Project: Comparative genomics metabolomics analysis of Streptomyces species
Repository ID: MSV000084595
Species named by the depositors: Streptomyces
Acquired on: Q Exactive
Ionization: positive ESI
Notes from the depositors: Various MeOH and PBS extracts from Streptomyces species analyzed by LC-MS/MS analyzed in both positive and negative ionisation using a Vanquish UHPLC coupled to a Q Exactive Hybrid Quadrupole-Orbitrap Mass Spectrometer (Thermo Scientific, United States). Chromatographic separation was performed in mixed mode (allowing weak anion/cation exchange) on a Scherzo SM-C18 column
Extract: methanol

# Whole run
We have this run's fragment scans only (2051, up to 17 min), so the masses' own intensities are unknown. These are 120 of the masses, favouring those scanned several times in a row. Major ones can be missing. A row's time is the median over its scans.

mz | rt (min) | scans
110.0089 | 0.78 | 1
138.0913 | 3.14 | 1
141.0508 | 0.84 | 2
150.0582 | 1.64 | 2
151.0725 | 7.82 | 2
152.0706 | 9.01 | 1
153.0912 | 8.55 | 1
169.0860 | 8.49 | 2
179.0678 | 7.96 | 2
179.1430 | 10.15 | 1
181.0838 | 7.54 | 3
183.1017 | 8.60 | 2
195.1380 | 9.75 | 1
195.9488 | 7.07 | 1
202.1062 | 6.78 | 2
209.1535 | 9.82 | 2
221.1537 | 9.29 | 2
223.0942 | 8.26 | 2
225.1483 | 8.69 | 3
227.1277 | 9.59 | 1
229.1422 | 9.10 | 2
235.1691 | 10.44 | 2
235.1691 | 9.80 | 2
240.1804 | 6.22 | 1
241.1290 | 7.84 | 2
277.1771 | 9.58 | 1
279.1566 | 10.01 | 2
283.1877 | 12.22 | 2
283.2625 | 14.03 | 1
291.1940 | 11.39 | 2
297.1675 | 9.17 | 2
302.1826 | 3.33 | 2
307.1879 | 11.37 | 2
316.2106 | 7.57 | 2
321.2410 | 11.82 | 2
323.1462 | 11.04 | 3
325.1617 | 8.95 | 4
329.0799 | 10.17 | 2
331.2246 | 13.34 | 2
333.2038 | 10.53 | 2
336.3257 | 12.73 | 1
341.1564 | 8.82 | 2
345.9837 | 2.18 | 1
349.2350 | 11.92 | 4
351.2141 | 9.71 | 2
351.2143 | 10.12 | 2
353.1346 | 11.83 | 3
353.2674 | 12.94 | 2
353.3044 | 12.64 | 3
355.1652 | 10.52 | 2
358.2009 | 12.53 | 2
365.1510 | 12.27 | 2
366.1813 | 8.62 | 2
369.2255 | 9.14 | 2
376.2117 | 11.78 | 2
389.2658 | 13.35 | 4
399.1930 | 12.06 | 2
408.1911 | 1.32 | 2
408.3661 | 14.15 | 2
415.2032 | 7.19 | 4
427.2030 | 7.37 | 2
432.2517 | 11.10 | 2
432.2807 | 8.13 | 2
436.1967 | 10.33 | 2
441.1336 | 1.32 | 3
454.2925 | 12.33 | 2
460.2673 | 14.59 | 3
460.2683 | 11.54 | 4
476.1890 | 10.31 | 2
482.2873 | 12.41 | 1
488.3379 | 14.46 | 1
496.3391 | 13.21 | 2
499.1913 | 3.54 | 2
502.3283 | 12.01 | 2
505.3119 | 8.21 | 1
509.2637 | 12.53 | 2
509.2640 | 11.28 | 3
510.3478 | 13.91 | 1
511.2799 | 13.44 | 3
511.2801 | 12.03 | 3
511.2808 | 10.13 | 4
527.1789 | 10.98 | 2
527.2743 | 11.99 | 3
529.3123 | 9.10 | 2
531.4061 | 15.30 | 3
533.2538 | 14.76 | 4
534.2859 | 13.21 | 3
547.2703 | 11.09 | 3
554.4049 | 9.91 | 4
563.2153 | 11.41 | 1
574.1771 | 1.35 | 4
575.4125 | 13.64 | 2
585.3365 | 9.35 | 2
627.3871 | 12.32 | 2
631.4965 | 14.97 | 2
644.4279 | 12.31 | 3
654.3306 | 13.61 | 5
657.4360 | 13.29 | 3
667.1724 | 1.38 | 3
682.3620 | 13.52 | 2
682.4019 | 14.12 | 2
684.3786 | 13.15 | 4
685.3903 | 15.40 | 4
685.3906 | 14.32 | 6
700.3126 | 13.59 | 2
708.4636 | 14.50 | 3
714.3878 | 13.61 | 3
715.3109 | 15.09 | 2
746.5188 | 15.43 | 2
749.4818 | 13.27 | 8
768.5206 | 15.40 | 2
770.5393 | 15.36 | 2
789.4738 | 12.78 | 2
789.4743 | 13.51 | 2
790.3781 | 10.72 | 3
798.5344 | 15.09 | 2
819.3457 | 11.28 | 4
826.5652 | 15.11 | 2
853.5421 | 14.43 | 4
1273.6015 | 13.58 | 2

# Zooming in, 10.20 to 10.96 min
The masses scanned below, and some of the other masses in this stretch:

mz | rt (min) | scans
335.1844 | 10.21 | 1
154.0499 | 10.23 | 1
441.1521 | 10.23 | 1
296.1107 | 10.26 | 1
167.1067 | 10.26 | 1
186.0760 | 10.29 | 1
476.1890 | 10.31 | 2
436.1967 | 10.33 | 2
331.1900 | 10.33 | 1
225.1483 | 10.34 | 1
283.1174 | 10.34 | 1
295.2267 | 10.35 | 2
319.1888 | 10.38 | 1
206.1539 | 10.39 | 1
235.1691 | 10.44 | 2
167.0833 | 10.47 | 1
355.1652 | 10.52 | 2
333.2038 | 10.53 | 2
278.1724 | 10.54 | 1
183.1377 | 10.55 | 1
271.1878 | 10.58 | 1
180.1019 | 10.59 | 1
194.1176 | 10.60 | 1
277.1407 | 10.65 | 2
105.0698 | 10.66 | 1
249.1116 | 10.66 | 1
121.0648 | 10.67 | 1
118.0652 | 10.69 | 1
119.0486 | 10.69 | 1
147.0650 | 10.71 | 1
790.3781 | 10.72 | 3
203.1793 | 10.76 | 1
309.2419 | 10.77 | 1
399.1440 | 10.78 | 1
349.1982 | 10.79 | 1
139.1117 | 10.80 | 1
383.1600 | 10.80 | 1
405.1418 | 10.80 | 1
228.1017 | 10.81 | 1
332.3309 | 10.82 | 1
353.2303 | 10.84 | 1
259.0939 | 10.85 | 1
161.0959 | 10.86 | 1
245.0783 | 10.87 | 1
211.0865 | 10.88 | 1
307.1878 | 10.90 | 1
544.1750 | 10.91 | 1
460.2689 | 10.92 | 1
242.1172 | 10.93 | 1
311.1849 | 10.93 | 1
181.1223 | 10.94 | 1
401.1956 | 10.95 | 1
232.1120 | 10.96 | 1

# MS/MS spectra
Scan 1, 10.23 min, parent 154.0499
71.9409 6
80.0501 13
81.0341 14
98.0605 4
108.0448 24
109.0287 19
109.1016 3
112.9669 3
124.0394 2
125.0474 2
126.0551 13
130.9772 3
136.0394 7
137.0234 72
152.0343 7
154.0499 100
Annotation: C7H8NO3+; most likely C7H7NO3 as [M+H]+. No structure assigned.
Peak formulas, by exact mass: 80.0501 C5H6N+ (C2H2O3 lost); 81.0341 C5H5O+ (C2H3NO2 lost); 98.0605 C5H8NO+ (C2O2 lost); 108.0448 C6H6NO+ (CH2O2 lost); 109.0287 C6H5O2+ (CH3NO lost); 126.0551 C6H8NO2+ (CO lost); 136.0394 C7H6NO2+ (H2O lost); 137.0234 C7H5O3+ (NH3 lost); 154.0499 C7H8NO3+ precursor

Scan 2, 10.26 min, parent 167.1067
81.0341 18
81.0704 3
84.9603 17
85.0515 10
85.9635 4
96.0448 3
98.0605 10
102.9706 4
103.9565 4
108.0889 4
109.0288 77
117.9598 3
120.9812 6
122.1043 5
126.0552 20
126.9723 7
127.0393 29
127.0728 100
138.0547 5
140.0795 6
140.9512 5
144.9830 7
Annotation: C10H15O2+; most likely C10H14O2 as [M+H]+. No structure assigned. Some main peaks are unassigned, so the spectrum may be mixed.

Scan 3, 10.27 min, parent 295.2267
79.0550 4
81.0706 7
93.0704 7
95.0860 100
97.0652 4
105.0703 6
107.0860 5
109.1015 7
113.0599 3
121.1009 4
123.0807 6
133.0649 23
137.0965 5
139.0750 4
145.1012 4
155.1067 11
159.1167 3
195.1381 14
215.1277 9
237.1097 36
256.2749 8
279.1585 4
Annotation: Composition C18H31O3+; not identified further.
Peak formulas, by exact mass: 79.0550 C6H7+; 81.0706 C6H9+; 93.0704 C7H9+; 95.0860 C7H11+; 105.0703 C8H9+ (C10H22O3 lost); 107.0860 C8H11+ (C10H20O3 lost); 109.1015 C8H13+ (C10H18O3 lost); 121.1009 C9H13+ (C9H18O3 lost); 123.0807 C8H11O+ (C10H20O2 lost); 133.0649 C9H9O+; 137.0965 C9H13O+ (C9H18O2 lost); 155.1067 C9H15O2+ (C9H16O lost); 195.1381 C12H19O2+ (C6H12O lost)

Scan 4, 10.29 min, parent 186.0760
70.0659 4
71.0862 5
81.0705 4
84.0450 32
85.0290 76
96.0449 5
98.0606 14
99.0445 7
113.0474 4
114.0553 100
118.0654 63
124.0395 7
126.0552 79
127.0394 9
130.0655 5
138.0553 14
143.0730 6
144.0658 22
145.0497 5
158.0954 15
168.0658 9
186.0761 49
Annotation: Composition C8H12NO4+; not identified further.
Peak formulas, by exact mass: 70.0659 C4H8N+ (C4H4O4 lost); 71.0862 C5H11+ (C3HNO4 lost); 84.0450 C4H6NO+ (C4H6O3 lost); 85.0290 C4H5O2+ (C4H7NO2 lost); 96.0449 C5H6NO+ (C3H6O3 lost); 98.0606 C5H8NO+ (C3H4O3 lost); 99.0445 C5H7O2+ (C3H5NO2 lost); 114.0553 C5H8NO2+ (C3H4O2 lost); 124.0395 C6H6NO2+ (C2H6O2 lost); 126.0552 C6H8NO2+ (C2H4O2 lost); 127.0394 C6H7O3+ (C2H5NO lost); 138.0553 C7H8NO2+ (CH4O2 lost); 144.0658 C6H10NO3+ (C2H2O lost); 145.0497 C6H9O4+ (C2H3N lost); 168.0658 C8H10NO3+ (H2O lost); 186.0761 C8H12NO4+ precursor

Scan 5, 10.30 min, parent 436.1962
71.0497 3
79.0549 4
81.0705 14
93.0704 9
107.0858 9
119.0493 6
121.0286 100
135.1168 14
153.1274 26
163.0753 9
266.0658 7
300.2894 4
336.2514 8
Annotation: Composition C22H30NO8+; not identified further. Likely class: Carboxylic acids and derivatives.
Peak formulas, by exact mass: 81.0705 C6H9+; 93.0704 C7H9+; 107.0858 C8H11+; 119.0493 C8H7O+; 121.0286 C7H5O2+; 135.1168 C10H15+; 153.1274 C10H17O+; 163.0753 C10H11O2+; 266.0658 C12H12NO6+ (C10H18O2 lost)

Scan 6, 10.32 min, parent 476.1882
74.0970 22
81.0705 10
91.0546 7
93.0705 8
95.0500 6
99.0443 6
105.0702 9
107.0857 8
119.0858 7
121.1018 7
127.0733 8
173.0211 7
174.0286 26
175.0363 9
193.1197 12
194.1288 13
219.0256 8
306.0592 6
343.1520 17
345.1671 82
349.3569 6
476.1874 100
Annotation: By mass alone: 121.1018 C9H13+, 119.0858 C9H11+, 107.0857 C8H11+, 105.0702 C8H9+, 99.0443 C5H7O2+, 93.0705 C7H9+, 91.0546 C7H7+, 81.0705 C6H9+, 74.0970 C4H12N+.

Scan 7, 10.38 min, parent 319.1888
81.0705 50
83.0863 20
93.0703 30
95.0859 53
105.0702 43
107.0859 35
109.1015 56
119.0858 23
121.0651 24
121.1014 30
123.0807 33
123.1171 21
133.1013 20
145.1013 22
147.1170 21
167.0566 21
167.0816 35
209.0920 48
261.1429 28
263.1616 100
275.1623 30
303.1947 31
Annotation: By mass alone: 167.0566 C6H7N4O2+, 147.1170 C11H15+, 145.1013 C11H13+, 133.1013 C10H13+, 123.1171 C9H15+, 123.0807 C8H11O+, 121.1014 C9H13+, 121.0651 C8H9O+, 119.0858 C9H11+, 109.1015 C8H13+, 107.0859 C8H11+, 105.0702 C8H9+, 95.0859 C7H11+, 93.0703 C7H9+, 83.0863 C6H11+, 81.0705 C6H9+.

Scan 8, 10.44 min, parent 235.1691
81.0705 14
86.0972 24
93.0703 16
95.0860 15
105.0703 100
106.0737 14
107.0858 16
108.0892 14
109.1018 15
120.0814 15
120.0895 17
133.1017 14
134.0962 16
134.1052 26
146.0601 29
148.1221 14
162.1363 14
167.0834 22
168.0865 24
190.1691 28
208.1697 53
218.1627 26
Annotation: By mass alone: 133.1017 C10H13+, 109.1018 C8H13+, 107.0858 C8H11+, 105.0703 C8H9+, 95.0860 C7H11+, 93.0703 C7H9+, 86.0972 C5H12N+, 81.0705 C6H9+.

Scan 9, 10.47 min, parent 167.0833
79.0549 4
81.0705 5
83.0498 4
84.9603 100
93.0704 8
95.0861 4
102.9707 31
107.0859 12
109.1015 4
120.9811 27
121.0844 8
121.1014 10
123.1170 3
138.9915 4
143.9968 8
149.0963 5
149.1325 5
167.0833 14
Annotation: By mass alone: 93.0704 C7H9+.

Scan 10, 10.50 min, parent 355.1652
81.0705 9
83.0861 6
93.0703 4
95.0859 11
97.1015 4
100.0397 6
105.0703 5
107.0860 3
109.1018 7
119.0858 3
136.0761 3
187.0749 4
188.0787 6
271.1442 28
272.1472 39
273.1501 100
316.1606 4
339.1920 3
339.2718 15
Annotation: Ion formula probably C20H23N2O4+. Another ion of the same compound would help confirm this.
Peak formulas, by exact mass: 81.0705 C6H9+; 83.0861 C6H11+; 93.0703 C7H9+; 95.0859 C7H11+; 100.0397 C4H6NO2+; 105.0703 C8H9+; 109.1018 C8H13+; 187.0749 C12H11O2+ (C8H12N2O2 lost); 271.1442 C16H19N2O2+ (C4H4O2 lost); 273.1501 C17H21O3+ (C3H2N2O lost)

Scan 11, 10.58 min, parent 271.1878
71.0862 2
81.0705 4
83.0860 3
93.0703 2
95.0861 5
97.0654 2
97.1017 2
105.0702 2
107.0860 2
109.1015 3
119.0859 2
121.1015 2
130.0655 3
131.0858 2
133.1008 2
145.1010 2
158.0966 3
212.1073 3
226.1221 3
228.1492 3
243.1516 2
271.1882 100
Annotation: By mass alone: 71.0862 C5H11+.

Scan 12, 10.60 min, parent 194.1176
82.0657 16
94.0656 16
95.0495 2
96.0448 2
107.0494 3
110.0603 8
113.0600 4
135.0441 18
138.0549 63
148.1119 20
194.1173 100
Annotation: C11H16NO2+; most likely C11H15NO2 as [M+H]+. No structure assigned.
Peak formulas, by exact mass: 82.0657 C5H8N+ (C6H8O2 lost); 94.0656 C6H8N+ (C5H8O2 lost); 110.0603 C6H8NO+ (C5H8O lost); 113.0600 C6H9O2+ (C5H7N lost); 135.0441 C8H7O2+ (C3H9N lost); 138.0549 C7H8NO2+ (C4H8 lost); 148.1119 C10H14N+ (CH2O2 lost); 194.1173 C11H16NO2+ precursor

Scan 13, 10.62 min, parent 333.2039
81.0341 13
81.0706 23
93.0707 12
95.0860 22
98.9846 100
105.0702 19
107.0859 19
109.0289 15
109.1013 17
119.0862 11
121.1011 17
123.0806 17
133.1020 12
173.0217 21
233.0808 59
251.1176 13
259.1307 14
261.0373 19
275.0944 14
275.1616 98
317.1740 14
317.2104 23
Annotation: By mass alone: 133.1020 C10H13+, 123.0806 C8H11O+, 121.1011 C9H13+, 119.0862 C9H11+, 109.1013 C8H13+, 109.0289 C6H5O2+, 107.0859 C8H11+, 105.0702 C8H9+, 95.0860 C7H11+, 81.0706 C6H9+, 81.0341 C5H5O+.

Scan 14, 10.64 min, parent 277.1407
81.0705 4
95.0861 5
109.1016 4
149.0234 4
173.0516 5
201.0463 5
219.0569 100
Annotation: Ion formula probably C14H22NaO4+. Another ion of the same compound would help confirm this. Some main peaks are unassigned, so the spectrum may be mixed.

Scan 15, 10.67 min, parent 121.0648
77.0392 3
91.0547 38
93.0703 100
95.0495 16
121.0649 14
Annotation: Composition C8H9O+; not identified further. Likely class: Benzene and substituted derivatives.
Peak formulas, by exact mass: 91.0547 C7H7+ (CH2O lost); 93.0703 C7H9+ (CO lost); 95.0495 C6H7O+ (C2H2 lost); 121.0649 C8H9O+ precursor

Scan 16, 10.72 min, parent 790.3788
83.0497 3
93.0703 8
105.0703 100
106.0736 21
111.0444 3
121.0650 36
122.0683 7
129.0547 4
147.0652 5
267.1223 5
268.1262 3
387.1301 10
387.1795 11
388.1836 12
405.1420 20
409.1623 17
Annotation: C44H56NO12+; most likely C22H26O6 as [2M+NH4]+. No structure assigned. Another ion of the same compound would help confirm this.
Peak formulas, by exact mass: 93.0703 C7H9+; 105.0703 C8H9+; 121.0650 C8H9O+; 129.0547 C6H9O3+; 147.0652 C6H11O4+; 387.1301 C17H23O10+; 405.1420 C20H23NO8+•

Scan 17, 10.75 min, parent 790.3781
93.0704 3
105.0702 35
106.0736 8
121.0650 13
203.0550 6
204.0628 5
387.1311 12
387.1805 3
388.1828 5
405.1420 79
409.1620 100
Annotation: Ion formula probably C44H56NO12+. Another ion of the same compound would help confirm this.
Peak formulas, by exact mass: 105.0702 C8H9+; 121.0650 C8H9O+; 203.0550 C8H11O6+; 387.1311 C20H21NO7+•; 388.1828 C14H30NO11+; 405.1420 C20H23NO8+•

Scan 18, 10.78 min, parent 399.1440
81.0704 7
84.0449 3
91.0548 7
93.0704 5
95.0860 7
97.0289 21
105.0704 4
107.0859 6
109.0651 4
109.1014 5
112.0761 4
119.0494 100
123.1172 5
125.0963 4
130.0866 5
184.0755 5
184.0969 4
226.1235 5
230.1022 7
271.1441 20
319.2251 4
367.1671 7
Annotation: By mass alone: 130.0866 C6H12NO2+, 123.1172 C9H15+, 107.0859 C8H11+, 97.0289 C5H5O2+, 95.0860 C7H11+, 91.0548 C7H7+, 81.0704 C6H9+.

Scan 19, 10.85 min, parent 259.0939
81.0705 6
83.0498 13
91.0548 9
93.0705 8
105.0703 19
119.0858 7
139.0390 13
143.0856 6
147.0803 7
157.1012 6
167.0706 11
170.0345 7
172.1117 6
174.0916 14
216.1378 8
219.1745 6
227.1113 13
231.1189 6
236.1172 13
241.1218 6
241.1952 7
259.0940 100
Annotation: Ion formula probably C13H16NaO4+.
Peak formulas, by exact mass: 81.0705 C6H9+ (C7H7NaO4 lost); 83.0498 C5H7O+ (C8H9NaO3 lost); 91.0548 C7H7+ (C6H9NaO4 lost); 93.0705 C7H9+ (C6H7NaO4 lost); 105.0703 C8H9+ (C5H7NaO4 lost); 119.0858 C9H11+ (C4H5NaO4 lost); 139.0390 C7H7O3+ (C6H9NaO lost); 143.0856 C11H11+ (C2H5NaO4 lost); 147.0803 C10H11O+ (C3H5NaO3 lost); 157.1012 C12H13+ (CH3NaO4 lost); 167.0706 C9H11O3+ (C4H5NaO lost); 170.0345 C9H7NaO2+•; 259.0940 C13H16NaO4+ precursor

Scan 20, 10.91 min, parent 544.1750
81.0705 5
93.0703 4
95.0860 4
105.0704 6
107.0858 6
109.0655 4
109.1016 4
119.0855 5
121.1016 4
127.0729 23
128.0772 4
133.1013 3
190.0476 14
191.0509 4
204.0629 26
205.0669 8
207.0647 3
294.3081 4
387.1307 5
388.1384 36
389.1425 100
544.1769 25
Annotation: By mass alone: 119.0855 C9H11+, 107.0858 C8H11+, 105.0704 C8H9+.

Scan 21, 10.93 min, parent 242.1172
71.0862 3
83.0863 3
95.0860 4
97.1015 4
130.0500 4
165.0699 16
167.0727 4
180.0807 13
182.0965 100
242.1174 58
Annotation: C15H16NO2+; most likely C15H15NO2 as [M+H]+. No structure assigned.
Peak formulas, by exact mass: 165.0699 C13H9+ (C2H7NO2 lost); 180.0807 C13H10N+ (C2H6O2 lost); 182.0965 C13H12N+ (C2H4O2 lost); 242.1174 C15H16NO2+ precursor

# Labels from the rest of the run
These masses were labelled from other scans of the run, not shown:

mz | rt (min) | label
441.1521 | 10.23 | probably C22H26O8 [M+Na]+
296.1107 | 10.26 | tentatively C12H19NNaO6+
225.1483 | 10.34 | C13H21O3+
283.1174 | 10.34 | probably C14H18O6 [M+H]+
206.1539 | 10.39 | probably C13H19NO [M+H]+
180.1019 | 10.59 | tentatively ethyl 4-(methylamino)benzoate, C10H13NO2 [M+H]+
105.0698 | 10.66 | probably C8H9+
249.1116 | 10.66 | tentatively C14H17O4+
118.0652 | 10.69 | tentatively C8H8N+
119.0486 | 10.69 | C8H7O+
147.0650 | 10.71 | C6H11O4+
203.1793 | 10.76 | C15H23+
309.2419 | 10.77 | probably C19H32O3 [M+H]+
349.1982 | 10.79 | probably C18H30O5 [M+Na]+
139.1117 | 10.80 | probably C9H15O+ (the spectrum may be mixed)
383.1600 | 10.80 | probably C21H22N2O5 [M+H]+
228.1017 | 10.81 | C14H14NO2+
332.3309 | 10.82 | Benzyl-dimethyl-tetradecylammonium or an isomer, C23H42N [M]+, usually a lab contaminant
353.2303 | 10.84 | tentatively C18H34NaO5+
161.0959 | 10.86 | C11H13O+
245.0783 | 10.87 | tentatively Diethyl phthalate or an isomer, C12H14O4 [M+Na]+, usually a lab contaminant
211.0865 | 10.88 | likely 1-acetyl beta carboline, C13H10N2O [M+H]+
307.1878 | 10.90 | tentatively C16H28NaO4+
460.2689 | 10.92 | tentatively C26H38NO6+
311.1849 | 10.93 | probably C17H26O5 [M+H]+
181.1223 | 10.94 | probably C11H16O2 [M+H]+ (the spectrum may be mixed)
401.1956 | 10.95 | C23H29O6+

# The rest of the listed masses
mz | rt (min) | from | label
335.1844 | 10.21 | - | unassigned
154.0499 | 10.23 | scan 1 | probably C7H7NO3 [M+H]+
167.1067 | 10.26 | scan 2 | probably C10H14O2 [M+H]+ (the spectrum may be mixed)
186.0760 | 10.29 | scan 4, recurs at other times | C8H12NO4+ (perhaps background, or a peak's tail)
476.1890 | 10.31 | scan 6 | unassigned
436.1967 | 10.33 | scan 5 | C22H30NO8+
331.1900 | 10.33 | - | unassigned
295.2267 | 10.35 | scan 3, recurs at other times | C18H31O3+ (perhaps background, or a peak's tail)
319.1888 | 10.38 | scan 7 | unassigned
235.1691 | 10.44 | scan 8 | unassigned
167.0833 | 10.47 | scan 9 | unassigned
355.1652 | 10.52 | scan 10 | tentatively C20H23N2O4+
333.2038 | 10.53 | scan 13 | unassigned
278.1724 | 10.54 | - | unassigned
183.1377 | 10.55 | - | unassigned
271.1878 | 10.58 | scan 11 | unassigned
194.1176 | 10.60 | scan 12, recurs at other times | probably C11H15NO2 [M+H]+ (perhaps background, or a peak's tail)
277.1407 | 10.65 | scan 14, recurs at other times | tentatively C14H22NaO4+ (the spectrum may be mixed) (perhaps background, or a peak's tail)
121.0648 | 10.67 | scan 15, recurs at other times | C8H9O+ (perhaps background, or a peak's tail)
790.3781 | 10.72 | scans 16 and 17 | probably C22H26O6 [2M+NH4]+
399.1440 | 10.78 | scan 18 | unassigned
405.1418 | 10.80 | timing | probably [M+Na]+ of the molecule that gives 383.1600 (C21H22N2O5)
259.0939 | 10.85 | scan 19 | tentatively C13H16NaO4+
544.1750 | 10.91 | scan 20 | unassigned
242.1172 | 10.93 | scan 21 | probably C15H15NO2 [M+H]+
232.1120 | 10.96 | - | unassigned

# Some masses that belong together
- At 10.80 min, 2 masses probably come from one molecule, C21H22N2O5: 383.1600 [M+H]+ and 405.1418 [M+Na]+.